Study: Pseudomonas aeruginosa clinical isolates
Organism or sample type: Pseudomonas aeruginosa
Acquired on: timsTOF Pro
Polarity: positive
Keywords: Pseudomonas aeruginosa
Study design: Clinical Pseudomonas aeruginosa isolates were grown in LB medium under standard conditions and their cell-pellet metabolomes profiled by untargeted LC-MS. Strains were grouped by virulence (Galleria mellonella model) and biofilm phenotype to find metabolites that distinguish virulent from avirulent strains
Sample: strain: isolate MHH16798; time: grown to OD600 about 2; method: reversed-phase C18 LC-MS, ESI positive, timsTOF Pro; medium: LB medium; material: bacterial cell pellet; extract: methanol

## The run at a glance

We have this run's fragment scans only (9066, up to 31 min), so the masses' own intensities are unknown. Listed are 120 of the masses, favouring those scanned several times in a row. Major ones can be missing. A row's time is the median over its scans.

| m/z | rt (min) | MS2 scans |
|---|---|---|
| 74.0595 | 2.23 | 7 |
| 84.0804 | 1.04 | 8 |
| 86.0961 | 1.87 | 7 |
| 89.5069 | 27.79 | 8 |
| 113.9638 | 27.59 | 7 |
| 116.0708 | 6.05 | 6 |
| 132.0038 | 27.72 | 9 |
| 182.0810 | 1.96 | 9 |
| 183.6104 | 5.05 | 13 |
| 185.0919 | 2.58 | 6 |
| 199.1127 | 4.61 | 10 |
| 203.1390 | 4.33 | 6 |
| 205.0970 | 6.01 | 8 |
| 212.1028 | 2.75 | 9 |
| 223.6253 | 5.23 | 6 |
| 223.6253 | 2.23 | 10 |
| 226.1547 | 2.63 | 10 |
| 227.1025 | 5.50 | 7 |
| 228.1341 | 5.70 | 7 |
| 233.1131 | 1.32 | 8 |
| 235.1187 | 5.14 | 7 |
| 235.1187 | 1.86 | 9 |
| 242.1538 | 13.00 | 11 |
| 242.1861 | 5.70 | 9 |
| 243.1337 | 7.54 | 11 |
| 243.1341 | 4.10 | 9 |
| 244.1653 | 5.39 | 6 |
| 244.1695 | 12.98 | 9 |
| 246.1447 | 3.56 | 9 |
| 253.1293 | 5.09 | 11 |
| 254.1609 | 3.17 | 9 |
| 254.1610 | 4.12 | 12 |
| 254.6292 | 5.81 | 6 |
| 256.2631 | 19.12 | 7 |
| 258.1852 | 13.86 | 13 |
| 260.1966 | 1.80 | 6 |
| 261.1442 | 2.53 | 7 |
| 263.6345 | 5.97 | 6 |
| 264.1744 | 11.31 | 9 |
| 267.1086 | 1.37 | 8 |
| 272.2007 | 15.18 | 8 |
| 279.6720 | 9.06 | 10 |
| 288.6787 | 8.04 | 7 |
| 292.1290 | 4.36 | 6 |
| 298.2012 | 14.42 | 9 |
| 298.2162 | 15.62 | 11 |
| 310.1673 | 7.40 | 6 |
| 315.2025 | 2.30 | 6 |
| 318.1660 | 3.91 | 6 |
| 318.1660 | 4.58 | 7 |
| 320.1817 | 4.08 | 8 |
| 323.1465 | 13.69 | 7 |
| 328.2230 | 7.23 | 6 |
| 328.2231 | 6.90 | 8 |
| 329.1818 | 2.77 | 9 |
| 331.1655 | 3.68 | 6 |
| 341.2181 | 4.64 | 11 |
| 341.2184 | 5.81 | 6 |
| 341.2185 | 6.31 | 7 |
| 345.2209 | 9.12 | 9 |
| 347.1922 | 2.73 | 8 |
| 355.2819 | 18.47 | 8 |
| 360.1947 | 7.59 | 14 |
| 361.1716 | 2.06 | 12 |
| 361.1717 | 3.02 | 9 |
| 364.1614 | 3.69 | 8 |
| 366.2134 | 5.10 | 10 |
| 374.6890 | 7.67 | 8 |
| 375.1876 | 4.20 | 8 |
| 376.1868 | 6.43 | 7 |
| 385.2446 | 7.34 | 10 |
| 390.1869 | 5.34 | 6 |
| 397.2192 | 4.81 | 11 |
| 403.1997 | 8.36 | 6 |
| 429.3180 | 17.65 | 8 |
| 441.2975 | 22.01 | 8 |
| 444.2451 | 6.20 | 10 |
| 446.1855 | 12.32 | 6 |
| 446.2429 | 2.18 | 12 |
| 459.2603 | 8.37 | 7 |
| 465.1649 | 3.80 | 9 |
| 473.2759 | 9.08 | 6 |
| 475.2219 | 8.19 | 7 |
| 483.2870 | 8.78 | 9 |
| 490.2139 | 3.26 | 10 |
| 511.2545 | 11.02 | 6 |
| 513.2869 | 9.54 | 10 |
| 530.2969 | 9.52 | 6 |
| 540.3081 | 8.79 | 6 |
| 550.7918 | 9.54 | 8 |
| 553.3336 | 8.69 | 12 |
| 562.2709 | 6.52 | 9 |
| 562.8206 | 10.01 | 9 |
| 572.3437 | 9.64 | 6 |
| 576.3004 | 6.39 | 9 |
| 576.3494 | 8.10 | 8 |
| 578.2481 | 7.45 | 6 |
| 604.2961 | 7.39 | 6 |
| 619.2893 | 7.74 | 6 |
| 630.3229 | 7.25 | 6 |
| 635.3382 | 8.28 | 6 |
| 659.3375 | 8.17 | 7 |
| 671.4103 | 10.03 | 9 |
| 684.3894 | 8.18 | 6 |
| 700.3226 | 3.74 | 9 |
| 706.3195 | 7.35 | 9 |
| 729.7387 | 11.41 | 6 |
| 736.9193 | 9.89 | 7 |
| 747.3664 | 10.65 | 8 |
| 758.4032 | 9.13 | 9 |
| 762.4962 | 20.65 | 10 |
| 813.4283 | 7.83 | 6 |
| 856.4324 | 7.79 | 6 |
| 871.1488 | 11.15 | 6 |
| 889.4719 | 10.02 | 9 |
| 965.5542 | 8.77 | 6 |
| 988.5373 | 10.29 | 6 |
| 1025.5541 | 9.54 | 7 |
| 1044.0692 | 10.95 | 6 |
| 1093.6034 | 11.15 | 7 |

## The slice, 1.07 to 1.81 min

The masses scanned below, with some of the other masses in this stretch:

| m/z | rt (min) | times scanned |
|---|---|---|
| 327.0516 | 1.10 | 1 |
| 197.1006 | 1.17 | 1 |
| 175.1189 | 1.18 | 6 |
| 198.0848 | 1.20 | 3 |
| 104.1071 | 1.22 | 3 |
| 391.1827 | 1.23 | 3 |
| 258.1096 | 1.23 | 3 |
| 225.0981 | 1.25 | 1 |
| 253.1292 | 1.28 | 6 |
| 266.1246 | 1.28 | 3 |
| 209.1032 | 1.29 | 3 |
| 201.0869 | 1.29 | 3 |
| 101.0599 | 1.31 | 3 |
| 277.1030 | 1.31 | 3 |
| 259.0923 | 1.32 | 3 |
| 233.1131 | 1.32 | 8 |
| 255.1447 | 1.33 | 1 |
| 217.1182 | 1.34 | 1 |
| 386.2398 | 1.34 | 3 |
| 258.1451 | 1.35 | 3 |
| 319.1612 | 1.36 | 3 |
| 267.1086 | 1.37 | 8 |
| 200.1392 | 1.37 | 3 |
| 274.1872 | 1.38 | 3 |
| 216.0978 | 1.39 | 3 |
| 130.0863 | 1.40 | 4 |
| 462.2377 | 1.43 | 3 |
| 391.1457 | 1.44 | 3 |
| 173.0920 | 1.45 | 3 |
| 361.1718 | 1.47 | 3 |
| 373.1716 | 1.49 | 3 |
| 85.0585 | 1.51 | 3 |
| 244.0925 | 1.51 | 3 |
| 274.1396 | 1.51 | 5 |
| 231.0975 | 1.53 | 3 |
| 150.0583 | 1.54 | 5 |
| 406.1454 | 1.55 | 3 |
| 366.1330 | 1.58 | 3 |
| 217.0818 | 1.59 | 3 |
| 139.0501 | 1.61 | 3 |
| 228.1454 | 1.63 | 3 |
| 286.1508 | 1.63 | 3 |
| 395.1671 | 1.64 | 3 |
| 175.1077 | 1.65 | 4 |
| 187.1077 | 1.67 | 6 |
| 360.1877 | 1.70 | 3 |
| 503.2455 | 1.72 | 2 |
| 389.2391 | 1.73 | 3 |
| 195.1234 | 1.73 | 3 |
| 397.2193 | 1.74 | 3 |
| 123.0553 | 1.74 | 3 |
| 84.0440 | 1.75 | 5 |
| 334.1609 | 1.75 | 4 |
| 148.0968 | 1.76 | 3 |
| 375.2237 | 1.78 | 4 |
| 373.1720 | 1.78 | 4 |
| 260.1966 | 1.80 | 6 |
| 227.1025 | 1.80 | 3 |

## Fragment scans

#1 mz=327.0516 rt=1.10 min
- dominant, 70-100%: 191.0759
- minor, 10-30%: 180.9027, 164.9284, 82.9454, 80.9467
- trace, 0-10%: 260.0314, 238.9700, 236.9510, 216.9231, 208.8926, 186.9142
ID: Likely inorganic or metal-containing ion. This scan alone may not settle the call. (p = 0.71)

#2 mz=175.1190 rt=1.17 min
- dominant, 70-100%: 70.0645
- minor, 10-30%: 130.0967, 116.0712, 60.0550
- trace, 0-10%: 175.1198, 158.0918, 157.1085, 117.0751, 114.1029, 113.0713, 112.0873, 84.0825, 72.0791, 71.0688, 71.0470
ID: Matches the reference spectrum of Arginine. Formula C6H14N4O2, ion [M+H]+, structure N=C(N)NCCCC(N)C(=O)O. Regioisomers cannot be ruled out by MS2. Compound class: Organic acids and derivatives / Carboxylic acids and derivatives.
Assigned peaks:
- m/z 70.0645 C4H8N+
- m/z 112.0873 C5H10N3+
- m/z 116.0712 C5H10NO2+ from *CCCC(N)C(=O)O
- m/z 130.0967 C5H12N3O+
- m/z 158.0918 C6H12N3O2+
- m/z 175.1198 precursor

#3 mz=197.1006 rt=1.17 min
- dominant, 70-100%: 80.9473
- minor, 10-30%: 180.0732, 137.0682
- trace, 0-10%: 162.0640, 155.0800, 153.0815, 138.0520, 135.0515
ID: Elutes with scan 2, and together they fit one molecule, C6H14N4O2, as [M+H]+ there and [M+Na]+ here. The ion is then C6H14N4NaO2+.

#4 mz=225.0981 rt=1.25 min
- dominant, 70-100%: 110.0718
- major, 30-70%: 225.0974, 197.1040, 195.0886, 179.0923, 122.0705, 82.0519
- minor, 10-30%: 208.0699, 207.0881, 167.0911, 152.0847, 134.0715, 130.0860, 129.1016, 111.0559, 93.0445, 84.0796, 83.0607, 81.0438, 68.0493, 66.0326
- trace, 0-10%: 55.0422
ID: Likely formula C9H12N4O3 ([M+H]+, ion C9H13N4O3+). (p = 0.94). Class: Carboxylic acids and derivatives.
Assigned peaks:
- m/z 68.0493 C4H6N+
- m/z 81.0438 C4H5N2+
- m/z 83.0607 C4H7N2+
- m/z 93.0445 C5H5N2+
- m/z 110.0718 C5H8N3+
- m/z 111.0559 C5H7N2O+
- m/z 122.0705 C6H8N3+
- m/z 129.1016 C6H13N2O+
- m/z 130.0860 C6H12NO2+
- m/z 134.0715 C7H8N3+
- m/z 179.0923 C8H11N4O+
- m/z 195.0886 C8H11N4O2+
- m/z 197.1040 C8H13N4O2+
- m/z 207.0881 C9H11N4O2+
- m/z 225.0974 precursor

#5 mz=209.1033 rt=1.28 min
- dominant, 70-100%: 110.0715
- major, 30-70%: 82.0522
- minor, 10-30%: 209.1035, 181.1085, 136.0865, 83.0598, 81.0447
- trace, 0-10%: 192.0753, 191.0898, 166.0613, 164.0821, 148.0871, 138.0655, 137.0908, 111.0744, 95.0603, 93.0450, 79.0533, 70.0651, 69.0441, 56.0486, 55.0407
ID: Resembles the [M+H]+ spectrum of Cyclo(his-pro) (O=C1NC(Cc2cnc[nH]2)C(=O)N2CCCC12, m/z 235.1190); the precursor differs by -C2H2. Likely C9H12N4O2, observed as [M+H]+. Reads as C2H2 fewer. The formula is firmer than the structure.
Assigned peaks:
- m/z 56.0486 C3H6N+
- m/z 69.0441 C3H5N2+
- m/z 70.0651 C4H8N+
- m/z 81.0447 C4H5N2+
- m/z 83.0598 C4H7N2+
- m/z 93.0450 C5H5N2+
- m/z 95.0603 C5H7N2+
- m/z 110.0715 C5H8N3+
- m/z 136.0865 C7H10N3+
- m/z 138.0655 C6H8N3O+
- m/z 166.0613 C7H8N3O2+
- m/z 181.1085 C8H13N4O+
- m/z 209.1035 precursor

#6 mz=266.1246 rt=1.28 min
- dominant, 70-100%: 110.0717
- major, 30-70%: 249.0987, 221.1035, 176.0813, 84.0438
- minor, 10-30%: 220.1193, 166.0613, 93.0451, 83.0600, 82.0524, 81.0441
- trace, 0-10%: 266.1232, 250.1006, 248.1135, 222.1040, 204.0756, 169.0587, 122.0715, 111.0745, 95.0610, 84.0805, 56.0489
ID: Likely formula C11H15N5O3 ([M+H]+, ion C11H16N5O3+). (p = 0.85). Class: Carboxylic acids and derivatives.
Assigned peaks:
- m/z 56.0489 C3H6N+
- m/z 81.0441 C4H5N2+
- m/z 83.0600 C4H7N2+
- m/z 84.0438 C4H6NO+
- m/z 84.0805 C5H10N+
- m/z 93.0451 C5H5N2+
- m/z 110.0717 C5H8N3+
- m/z 122.0715 C6H8N3+
- m/z 166.0613 C7H8N3O2+
- m/z 176.0813 C9H10N3O+
- m/z 220.1193 C10H14N5O+
- m/z 221.1035 C10H13N4O2+
- m/z 248.1135 C11H14N5O2+
- m/z 249.0987 C11H13N4O3+
- m/z 266.1232 precursor
Chance of each structure:
- NC(=O)CCC1NC(=O)C(Cc2cnc[nH]2)NC1=O as [M+H]+ (in silico) 16%
- NC(=O)C(Cc1cnc[nH]1)NC(=O)C1CCC(=O)N1 as [M+H]+ 6%
- glutaminylhistidine, NC(=O)CCC(N)C(=O)NC(Cc1cnc[nH]1)C(=O)O as [M+H-H2O]+ 3%
- something else 75%

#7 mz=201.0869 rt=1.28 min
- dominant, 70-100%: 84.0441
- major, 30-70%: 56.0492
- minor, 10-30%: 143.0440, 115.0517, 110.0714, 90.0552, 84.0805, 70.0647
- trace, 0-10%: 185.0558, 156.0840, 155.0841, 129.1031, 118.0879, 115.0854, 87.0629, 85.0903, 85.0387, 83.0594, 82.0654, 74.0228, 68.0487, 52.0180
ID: Ion formula C8H13N2O4+; adduct and structure open. (p = 1.00). Class: Carboxylic acids and derivatives.
Assigned peaks:
- m/z 52.0180 C3H2N+
- m/z 56.0492 C3H6N+
- m/z 68.0487 C4H6N+
- m/z 70.0647 C4H8N+
- m/z 74.0228 C2H4NO2+
- m/z 82.0654 C5H8N+
- m/z 84.0441 C4H6NO+
- m/z 84.0805 C5H10N+
- m/z 85.0387 C3H5N2O+
- m/z 90.0552 C3H8NO2+
- m/z 129.1031 C6H13N2O+
- m/z 185.0558 C7H9N2O4+

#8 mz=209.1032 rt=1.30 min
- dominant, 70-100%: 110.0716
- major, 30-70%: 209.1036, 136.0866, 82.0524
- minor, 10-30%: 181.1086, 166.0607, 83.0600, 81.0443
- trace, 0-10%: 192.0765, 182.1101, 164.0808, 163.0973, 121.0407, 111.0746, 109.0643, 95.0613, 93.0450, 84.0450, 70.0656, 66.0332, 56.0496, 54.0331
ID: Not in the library, but it fragments like Cyclo(his-pro) (O=C1NC(Cc2cnc[nH]2)C(=O)N2CCCC12) offset by -26.0157 = -C2H2. So [M+H]+ of C9H12N4O2. Suggests C2H2 fewer. The formula is firmer than the structure.
Assigned peaks:
- m/z 54.0331 C3H4N+
- m/z 56.0496 C3H6N+
- m/z 70.0656 C4H8N+
- m/z 81.0443 C4H5N2+
- m/z 83.0600 C4H7N2+
- m/z 93.0450 C5H5N2+
- m/z 95.0613 C5H7N2+
- m/z 110.0716 C5H8N3+
- m/z 136.0866 C7H10N3+
- m/z 166.0607 C7H8N3O2+
- m/z 181.1086 C8H13N4O+
- m/z 209.1036 precursor

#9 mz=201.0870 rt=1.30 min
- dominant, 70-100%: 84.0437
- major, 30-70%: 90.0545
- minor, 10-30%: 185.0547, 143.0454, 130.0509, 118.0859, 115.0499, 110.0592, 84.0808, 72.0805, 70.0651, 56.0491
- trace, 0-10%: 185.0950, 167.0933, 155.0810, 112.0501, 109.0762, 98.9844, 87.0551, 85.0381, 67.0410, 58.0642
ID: Ion formula C8H13N2O4+; adduct and structure open. (p = 0.99).
Assigned peaks:
- m/z 56.0491 C3H6N+
- m/z 58.0642 C3H8N+
- m/z 70.0651 C4H8N+
- m/z 72.0805 C4H10N+
- m/z 84.0437 C4H6NO+
- m/z 84.0808 C5H10N+
- m/z 87.0551 C3H7N2O+
- m/z 90.0545 C3H8NO2+
- m/z 109.0762 C6H9N2+
- m/z 110.0592 C6H8NO+
- m/z 115.0499 C4H7N2O2+
- m/z 118.0859 C5H12NO2+
- m/z 143.0454 C5H7N2O3+
- m/z 155.0810 C7H11N2O2+
- m/z 185.0547 C7H9N2O4+
Chance of each structure:
- r-glutamyl alanine, CC(NC(=O)C(N)CCC(=O)O)C(=O)O as [M+H-H2O]+ 7%
- 2-[[(2S)-5-oxopyrrolidine-2-carbonyl]amino]propanoic acid, CC(NC(=O)C1CCC(=O)N1)C(=O)O as [M+H]+ 3%
- something else 90%

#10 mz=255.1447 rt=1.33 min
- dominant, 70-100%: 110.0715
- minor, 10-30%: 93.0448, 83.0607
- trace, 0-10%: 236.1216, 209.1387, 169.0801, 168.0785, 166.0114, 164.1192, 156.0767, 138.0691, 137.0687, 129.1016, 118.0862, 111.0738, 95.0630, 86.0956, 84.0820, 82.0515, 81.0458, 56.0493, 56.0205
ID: Likely histidyl-dl-valine, CC(C)C(NC(=O)C(N)Cc1cnc[nH]1)C(=O)O or a close isomer (C11H18N4O3, [M+H]+). (p = 0.76). Class: Carboxylic acids and derivatives.
Assigned peaks:
- m/z 56.0493 C3H6N+
- m/z 83.0607 C4H7N2+
- m/z 93.0448 C5H5N2+
- m/z 110.0715 C5H8N3+
- m/z 156.0767 C6H10N3O2+
Chance of each structure for C11H18N4O3 [M+H]+:
- histidyl-dl-valine, CC(C)C(NC(=O)C(N)Cc1cnc[nH]1)C(=O)O 27%
- valylhistidine, CC(C)C(N)C(=O)NC(Cc1cnc[nH]1)C(=O)O 4%
- something else 69%

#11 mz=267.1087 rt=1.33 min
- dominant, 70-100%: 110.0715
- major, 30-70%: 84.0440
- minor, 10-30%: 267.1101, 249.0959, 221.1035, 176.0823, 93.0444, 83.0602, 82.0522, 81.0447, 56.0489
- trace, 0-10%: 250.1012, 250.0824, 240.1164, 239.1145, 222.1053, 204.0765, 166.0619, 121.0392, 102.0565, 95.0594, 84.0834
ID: Ion formula C11H15N4O4+; adduct and structure open. (p = 1.00). Class: Carboxylic acids and derivatives.
Assigned peaks:
- m/z 56.0489 C3H6N+
- m/z 81.0447 C4H5N2+
- m/z 83.0602 C4H7N2+
- m/z 84.0440 C4H6NO+
- m/z 93.0444 C5H5N2+
- m/z 110.0715 C5H8N3+
- m/z 176.0823 C9H10N3O+
- m/z 204.0765 C10H10N3O2+
- m/z 221.1035 C10H13N4O2+
- m/z 239.1145 C10H15N4O3+
- m/z 250.0824 C11H12N3O4+
- m/z 267.1101 precursor
Chance of each structure for C11H14N4O4 [M+H]+:
- O=C(O)CCC1NC(=O)C(Cc2cnc[nH]2)NC1=O (in silico) 8%
- O=C1CCC(C(=O)NC(Cc2cnc[nH]2)C(=O)O)N1 3%
- something else 89%

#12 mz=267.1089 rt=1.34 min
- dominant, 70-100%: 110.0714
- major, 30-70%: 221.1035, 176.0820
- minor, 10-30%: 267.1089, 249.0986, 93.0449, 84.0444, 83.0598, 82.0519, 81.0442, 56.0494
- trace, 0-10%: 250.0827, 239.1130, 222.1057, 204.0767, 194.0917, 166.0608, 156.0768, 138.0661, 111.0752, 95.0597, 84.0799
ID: Ion formula C11H15N4O4+; adduct and structure open. (p = 1.00). Class: Carboxylic acids and derivatives.
Assigned peaks:
- m/z 56.0494 C3H6N+
- m/z 81.0442 C4H5N2+
- m/z 83.0598 C4H7N2+
- m/z 84.0444 C4H6NO+
- m/z 84.0799 C5H10N+
- m/z 93.0449 C5H5N2+
- m/z 95.0597 C5H7N2+
- m/z 110.0714 C5H8N3+
- m/z 156.0768 C6H10N3O2+
- m/z 166.0608 C7H8N3O2+
- m/z 176.0820 C9H10N3O+
- m/z 194.0917 C9H12N3O2+
- m/z 204.0767 C10H10N3O2+
- m/z 221.1035 C10H13N4O2+
- m/z 239.1130 C10H15N4O3+
- m/z 249.0986 C11H13N4O3+
- m/z 250.0827 C11H12N3O4+
- m/z 267.1089 precursor
Chance of each structure for C11H14N4O4 [M+H]+:
- O=C(O)CCC1NC(=O)C(Cc2cnc[nH]2)NC1=O (in silico) 8%
- O=C1CCC(C(=O)NC(Cc2cnc[nH]2)C(=O)O)N1 3%
- something else 89%

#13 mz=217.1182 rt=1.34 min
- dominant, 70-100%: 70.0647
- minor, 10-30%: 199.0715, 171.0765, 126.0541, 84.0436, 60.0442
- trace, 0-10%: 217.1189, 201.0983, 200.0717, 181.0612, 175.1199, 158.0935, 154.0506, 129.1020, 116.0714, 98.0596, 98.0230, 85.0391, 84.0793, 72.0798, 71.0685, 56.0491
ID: Likely formula C9H16N2O4 ([M+H]+, ion C9H17N2O4+). (p = 0.96). Class: Carboxylic acids and derivatives.
Assigned peaks:
- m/z 60.0442 C2H6NO+
- m/z 70.0647 C4H8N+
- m/z 84.0436 C4H6NO+
- m/z 85.0391 C3H5N2O+
- m/z 126.0541 C6H8NO2+
- m/z 154.0506 C7H8NO3+
- m/z 171.0765 C7H11N2O3+
- m/z 217.1189 precursor

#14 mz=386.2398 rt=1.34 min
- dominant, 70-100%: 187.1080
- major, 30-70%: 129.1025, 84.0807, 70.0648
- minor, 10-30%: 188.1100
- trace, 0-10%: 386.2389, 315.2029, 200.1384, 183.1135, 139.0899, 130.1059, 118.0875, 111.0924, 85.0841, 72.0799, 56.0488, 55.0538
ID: Likely formula C17H31N5O5 ([M+H]+, ion C17H32N5O5+). (p = 0.99). Class: Polypeptides.
Assigned peaks:
- m/z 70.0648 C4H8N+
- m/z 84.0807 C5H10N+
- m/z 129.1025 C6H13N2O+
- m/z 187.1080 C8H15N2O3+
- m/z 386.2389 precursor
Chance of each structure for C17H31N5O5 [M+H]+:
- CC(NC(=O)C1CCCN1C(=O)C(C)NC(=O)C(N)CCCCN)C(=O)O (in silico) 14%
- CC(N)C(=O)NC(CCCCN)C(=O)N1CCCC1C(=O)NC(C)C(=O)O (in silico) 3%
- something else 83%

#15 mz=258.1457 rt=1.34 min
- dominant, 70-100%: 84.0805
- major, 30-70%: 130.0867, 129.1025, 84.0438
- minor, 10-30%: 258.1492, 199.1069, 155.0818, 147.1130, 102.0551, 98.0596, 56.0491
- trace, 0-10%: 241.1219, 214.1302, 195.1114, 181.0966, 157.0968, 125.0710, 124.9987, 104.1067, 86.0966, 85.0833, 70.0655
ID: Ion formula C11H20N3O4+; adduct and structure open. (p = 1.00). Class: Carboxylic acids and derivatives.
Assigned peaks:
- m/z 56.0491 C3H6N+
- m/z 70.0655 C4H8N+
- m/z 84.0438 C4H6NO+
- m/z 84.0805 C5H10N+
- m/z 86.0966 C5H12N+
- m/z 98.0596 C5H8NO+
- m/z 102.0551 C4H8NO2+
- m/z 104.1067 C5H14NO+
- m/z 124.9987 C4HN2O3+
- m/z 125.0710 C6H9N2O+
- m/z 129.1025 C6H13N2O+
- m/z 130.0867 C6H12NO2+
- m/z 147.1130 C6H15N2O2+
- m/z 155.0818 C7H11N2O2+
- m/z 157.0968 C7H13N2O2+
- m/z 181.0966 C9H13N2O2+
- m/z 199.1069 C9H15N2O3+

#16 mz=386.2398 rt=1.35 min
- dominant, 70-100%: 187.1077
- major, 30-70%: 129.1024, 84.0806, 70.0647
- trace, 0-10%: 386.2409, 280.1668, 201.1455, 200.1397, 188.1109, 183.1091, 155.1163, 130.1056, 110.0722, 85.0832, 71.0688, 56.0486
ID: Likely formula C17H31N5O5 ([M+H]+, ion C17H32N5O5+). (p = 0.99). Class: Polypeptides.
Assigned peaks:
- m/z 70.0647 C4H8N+
- m/z 84.0806 C5H10N+
- m/z 129.1024 C6H13N2O+
- m/z 187.1077 C8H15N2O3+
- m/z 386.2409 precursor
Chance of each structure for C17H31N5O5 [M+H]+:
- CC(NC(=O)C1CCCN1C(=O)C(C)NC(=O)C(N)CCCCN)C(=O)O (in silico) 14%
- CC(N)C(=O)NC(CCCCN)C(=O)N1CCCC1C(=O)NC(C)C(=O)O (in silico) 3%
- something else 83%

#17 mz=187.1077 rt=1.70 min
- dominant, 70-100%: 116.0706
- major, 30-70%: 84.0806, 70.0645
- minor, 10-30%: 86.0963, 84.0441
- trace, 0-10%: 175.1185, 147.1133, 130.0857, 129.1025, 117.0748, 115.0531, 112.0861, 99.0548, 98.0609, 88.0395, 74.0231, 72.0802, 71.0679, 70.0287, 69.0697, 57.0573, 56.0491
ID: Likely formula C8H14N2O3 ([M+H]+, ion C8H15N2O3+). (p = 0.95). Class: Carboxylic acids and derivatives.
Assigned peaks:
- m/z 69.0697 C5H9+
- m/z 70.0645 C4H8N+
- m/z 84.0441 C4H6NO+
- m/z 84.0806 C5H10N+
- m/z 86.0963 C5H12N+
- m/z 116.0706 C5H10NO2+
- m/z 129.1025 C6H13N2O+
- m/z 130.0857 C6H12NO2+
Chance of each structure for C8H14N2O3 [M+H]+:
- Alanyl-proline, CC(N)C(=O)N1CCCC1C(=O)O 46%
- something else 54%

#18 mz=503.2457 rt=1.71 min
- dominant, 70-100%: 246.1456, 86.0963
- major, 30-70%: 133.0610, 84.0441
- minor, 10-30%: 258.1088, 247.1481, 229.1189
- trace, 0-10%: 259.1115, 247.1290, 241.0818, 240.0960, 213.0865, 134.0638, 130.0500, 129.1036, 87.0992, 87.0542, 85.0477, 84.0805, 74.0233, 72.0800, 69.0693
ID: Ion formula C20H35N6O9+; adduct and structure open. (p = 1.00).
Assigned peaks:
- m/z 69.0693 C5H9+
- m/z 72.0800 C4H10N+
- m/z 84.0441 C4H6NO+
- m/z 84.0805 C5H10N+
- m/z 86.0963 C5H12N+
- m/z 130.0500 C5H8NO3+
- m/z 133.0610 C4H9N2O3+
- m/z 241.0818 C10H13N2O5+
- m/z 246.1456 C10H20N3O4+
- m/z 247.1290 C10H19N2O5+
- m/z 258.1088 C10H16N3O5+

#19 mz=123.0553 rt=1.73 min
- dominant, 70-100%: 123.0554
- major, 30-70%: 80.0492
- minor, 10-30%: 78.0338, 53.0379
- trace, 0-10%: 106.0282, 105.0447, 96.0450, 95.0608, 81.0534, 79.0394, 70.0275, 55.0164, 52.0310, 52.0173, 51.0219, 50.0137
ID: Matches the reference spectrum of Nicotinamide. Formula C6H6N2O, ion [M+H]+, structure NC(=O)c1cccnc1. (Organoheterocyclic compounds > Pyridines and derivatives).
Assigned peaks:
- m/z 52.0173 C3H2N+
- m/z 53.0379 C4H5+
- m/z 78.0338 C5H4N+
- m/z 80.0492 C5H6N+
- m/z 95.0608 C5H7N2+
- m/z 96.0450 C5H6NO+
- m/z 105.0447 C6H5N2+
- m/z 106.0282 C6H4NO+
- m/z 123.0554 precursor

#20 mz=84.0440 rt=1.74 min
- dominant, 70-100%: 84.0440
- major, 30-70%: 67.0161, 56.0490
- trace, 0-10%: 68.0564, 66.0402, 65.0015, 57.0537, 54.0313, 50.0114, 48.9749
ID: Ion formula C4H6NO+; adduct and structure open. Possibly formed in the source. (p = 0.97).
Assigned peaks:
- m/z 56.0490 C3H6N+
- m/z 84.0440 precursor

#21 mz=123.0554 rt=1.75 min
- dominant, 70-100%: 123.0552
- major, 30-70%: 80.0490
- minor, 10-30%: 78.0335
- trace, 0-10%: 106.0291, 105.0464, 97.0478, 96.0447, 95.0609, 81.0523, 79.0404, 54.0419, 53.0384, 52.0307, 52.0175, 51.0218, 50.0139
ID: Neutral formula C6H6N2O ([M+H]+); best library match Nicotinamide, SMILES c1cncc(C(N)=O)c1. Class: Organoheterocyclic compounds > Pyridines and derivatives.
Assigned peaks:
- m/z 52.0175 C3H2N+
- m/z 53.0384 C4H5+
- m/z 78.0335 C5H4N+
- m/z 80.0490 C5H6N+
- m/z 95.0609 C5H7N2+
- m/z 96.0447 C5H6NO+
- m/z 106.0291 C6H4NO+
- m/z 123.0552 precursor

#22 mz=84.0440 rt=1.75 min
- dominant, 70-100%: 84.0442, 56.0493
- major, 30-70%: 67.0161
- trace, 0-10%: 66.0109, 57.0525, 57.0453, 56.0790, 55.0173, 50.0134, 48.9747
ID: Ion formula C4H6NO+; adduct and structure open. Possibly formed in the source. (p = 0.97).
Assigned peaks:
- m/z 55.0173 C3H3O+
- m/z 56.0493 C3H6N+
- m/z 84.0442 precursor

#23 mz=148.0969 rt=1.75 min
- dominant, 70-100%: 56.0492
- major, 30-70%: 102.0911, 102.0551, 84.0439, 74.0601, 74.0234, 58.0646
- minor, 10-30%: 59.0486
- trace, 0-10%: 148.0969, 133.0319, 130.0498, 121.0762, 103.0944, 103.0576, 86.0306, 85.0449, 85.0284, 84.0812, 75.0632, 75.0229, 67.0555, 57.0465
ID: Ion formula C6H14NO3+; adduct and structure open. (p = 1.00). Class: Carboxylic acids and derivatives.
Assigned peaks:
- m/z 56.0492 C3H6N+
- m/z 58.0646 C3H8N+
- m/z 59.0486 C3H7O+
- m/z 74.0234 C2H4NO2+
- m/z 74.0601 C3H8NO+
- m/z 84.0439 C4H6NO+
- m/z 84.0812 C5H10N+
- m/z 85.0284 C4H5O2+
- m/z 102.0551 C4H8NO2+
- m/z 102.0911 C5H12NO+
- m/z 148.0969 precursor

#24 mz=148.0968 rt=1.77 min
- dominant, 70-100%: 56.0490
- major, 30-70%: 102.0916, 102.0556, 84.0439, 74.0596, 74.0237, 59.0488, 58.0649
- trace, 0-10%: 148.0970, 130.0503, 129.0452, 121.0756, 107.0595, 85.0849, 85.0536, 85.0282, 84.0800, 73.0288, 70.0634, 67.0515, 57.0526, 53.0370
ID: Ion formula C6H14NO3+; adduct and structure open. (p = 1.00). Class: Carboxylic acids and derivatives.
Assigned peaks:
- m/z 56.0490 C3H6N+
- m/z 58.0649 C3H8N+
- m/z 59.0488 C3H7O+
- m/z 74.0237 C2H4NO2+
- m/z 74.0596 C3H8NO+
- m/z 84.0439 C4H6NO+
- m/z 84.0800 C5H10N+
- m/z 85.0282 C4H5O2+
- m/z 102.0556 C4H8NO2+
- m/z 102.0916 C5H12NO+
- m/z 148.0970 precursor

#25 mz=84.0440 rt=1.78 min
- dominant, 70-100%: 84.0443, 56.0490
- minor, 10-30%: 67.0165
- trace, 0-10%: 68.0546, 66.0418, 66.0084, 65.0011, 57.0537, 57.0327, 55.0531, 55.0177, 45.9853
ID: Ion formula C4H6NO+; adduct and structure open. Possibly formed in the source. (p = 0.96).
Assigned peaks:
- m/z 55.0177 C3H3O+
- m/z 56.0490 C3H6N+
- m/z 84.0443 precursor

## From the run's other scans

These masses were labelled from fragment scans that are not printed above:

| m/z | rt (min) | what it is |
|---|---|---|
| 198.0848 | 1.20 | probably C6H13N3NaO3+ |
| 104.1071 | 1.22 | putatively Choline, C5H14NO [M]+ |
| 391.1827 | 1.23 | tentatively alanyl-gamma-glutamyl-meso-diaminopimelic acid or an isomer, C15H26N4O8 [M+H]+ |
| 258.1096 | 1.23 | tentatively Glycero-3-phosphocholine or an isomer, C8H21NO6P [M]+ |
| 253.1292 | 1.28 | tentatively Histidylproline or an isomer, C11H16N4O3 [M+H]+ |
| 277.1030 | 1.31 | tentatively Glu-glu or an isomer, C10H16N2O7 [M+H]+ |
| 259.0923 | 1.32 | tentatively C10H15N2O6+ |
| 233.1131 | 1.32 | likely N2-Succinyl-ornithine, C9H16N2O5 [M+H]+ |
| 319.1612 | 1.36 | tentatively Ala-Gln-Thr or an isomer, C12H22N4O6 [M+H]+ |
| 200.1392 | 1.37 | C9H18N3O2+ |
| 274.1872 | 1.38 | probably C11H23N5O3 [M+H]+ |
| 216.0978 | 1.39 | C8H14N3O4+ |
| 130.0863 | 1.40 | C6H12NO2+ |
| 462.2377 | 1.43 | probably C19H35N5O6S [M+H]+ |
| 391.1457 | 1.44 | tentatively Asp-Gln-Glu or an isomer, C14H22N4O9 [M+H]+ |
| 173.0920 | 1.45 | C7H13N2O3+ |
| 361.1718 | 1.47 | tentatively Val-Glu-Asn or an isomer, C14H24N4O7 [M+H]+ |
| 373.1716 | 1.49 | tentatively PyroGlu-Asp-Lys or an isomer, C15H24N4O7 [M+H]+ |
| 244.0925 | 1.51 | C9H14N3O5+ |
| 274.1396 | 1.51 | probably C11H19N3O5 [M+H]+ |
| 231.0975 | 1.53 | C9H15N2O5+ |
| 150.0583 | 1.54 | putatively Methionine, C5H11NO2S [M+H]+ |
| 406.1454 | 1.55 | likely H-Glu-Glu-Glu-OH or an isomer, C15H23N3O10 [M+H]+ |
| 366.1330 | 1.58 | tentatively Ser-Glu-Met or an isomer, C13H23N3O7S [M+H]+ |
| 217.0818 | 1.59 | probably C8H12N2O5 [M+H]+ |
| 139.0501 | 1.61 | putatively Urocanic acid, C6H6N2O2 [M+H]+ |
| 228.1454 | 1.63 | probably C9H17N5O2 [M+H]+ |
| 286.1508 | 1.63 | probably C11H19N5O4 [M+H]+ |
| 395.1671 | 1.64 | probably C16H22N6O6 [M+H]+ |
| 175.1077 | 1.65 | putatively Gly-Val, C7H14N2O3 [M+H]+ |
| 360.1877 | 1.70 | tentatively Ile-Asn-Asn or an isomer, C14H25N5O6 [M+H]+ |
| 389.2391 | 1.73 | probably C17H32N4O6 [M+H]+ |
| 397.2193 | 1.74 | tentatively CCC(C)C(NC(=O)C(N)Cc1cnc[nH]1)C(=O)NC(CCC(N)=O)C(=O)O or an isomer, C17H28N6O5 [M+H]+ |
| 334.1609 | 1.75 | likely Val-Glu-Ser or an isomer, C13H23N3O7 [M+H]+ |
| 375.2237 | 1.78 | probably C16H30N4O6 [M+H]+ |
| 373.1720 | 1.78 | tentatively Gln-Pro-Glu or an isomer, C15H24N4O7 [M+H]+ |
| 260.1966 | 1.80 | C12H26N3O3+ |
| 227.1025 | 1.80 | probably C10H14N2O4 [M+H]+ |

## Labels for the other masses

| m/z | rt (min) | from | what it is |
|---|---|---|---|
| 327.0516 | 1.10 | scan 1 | probably an inorganic or metal-containing ion |
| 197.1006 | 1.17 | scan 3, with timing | probably [M+Na]+ of the molecule that gives 175.1189 (putatively Arginine) |
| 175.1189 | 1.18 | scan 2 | putatively Arginine, C6H14N4O2 [M+H]+ |
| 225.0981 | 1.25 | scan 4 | probably C9H12N4O3 [M+H]+ |
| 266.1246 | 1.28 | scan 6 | probably C11H15N5O3 [M+H]+ |
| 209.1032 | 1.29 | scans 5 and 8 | probably C9H12N4O2 [M+H]+ |
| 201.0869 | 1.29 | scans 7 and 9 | C8H13N2O4+ |
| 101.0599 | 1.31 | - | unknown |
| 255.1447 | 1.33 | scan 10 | likely histidyl-dl-valine or an isomer, C11H18N4O3 [M+H]+ |
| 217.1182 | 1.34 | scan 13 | probably C9H16N2O4 [M+H]+ |
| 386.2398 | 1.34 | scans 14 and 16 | probably C17H31N5O5 [M+H]+ |
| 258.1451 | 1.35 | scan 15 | C11H20N3O4+ |
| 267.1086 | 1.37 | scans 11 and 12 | C11H15N4O4+ |
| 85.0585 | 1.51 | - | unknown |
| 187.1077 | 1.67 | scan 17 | probably C8H14N2O3 [M+H]+ |
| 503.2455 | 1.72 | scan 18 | C20H35N6O9+ |
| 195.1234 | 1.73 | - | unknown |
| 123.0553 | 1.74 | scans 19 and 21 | putatively Nicotinamide, C6H6N2O [M+H]+ |
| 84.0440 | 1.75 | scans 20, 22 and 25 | probably C4H6NO+ |
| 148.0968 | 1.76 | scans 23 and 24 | C6H14NO3+ |

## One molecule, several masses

- At 1.18 min, 2 masses probably come from one molecule, putatively Arginine (C6H14N4O2): 175.1189 [M+H]+ and 197.1006 [M+Na]+.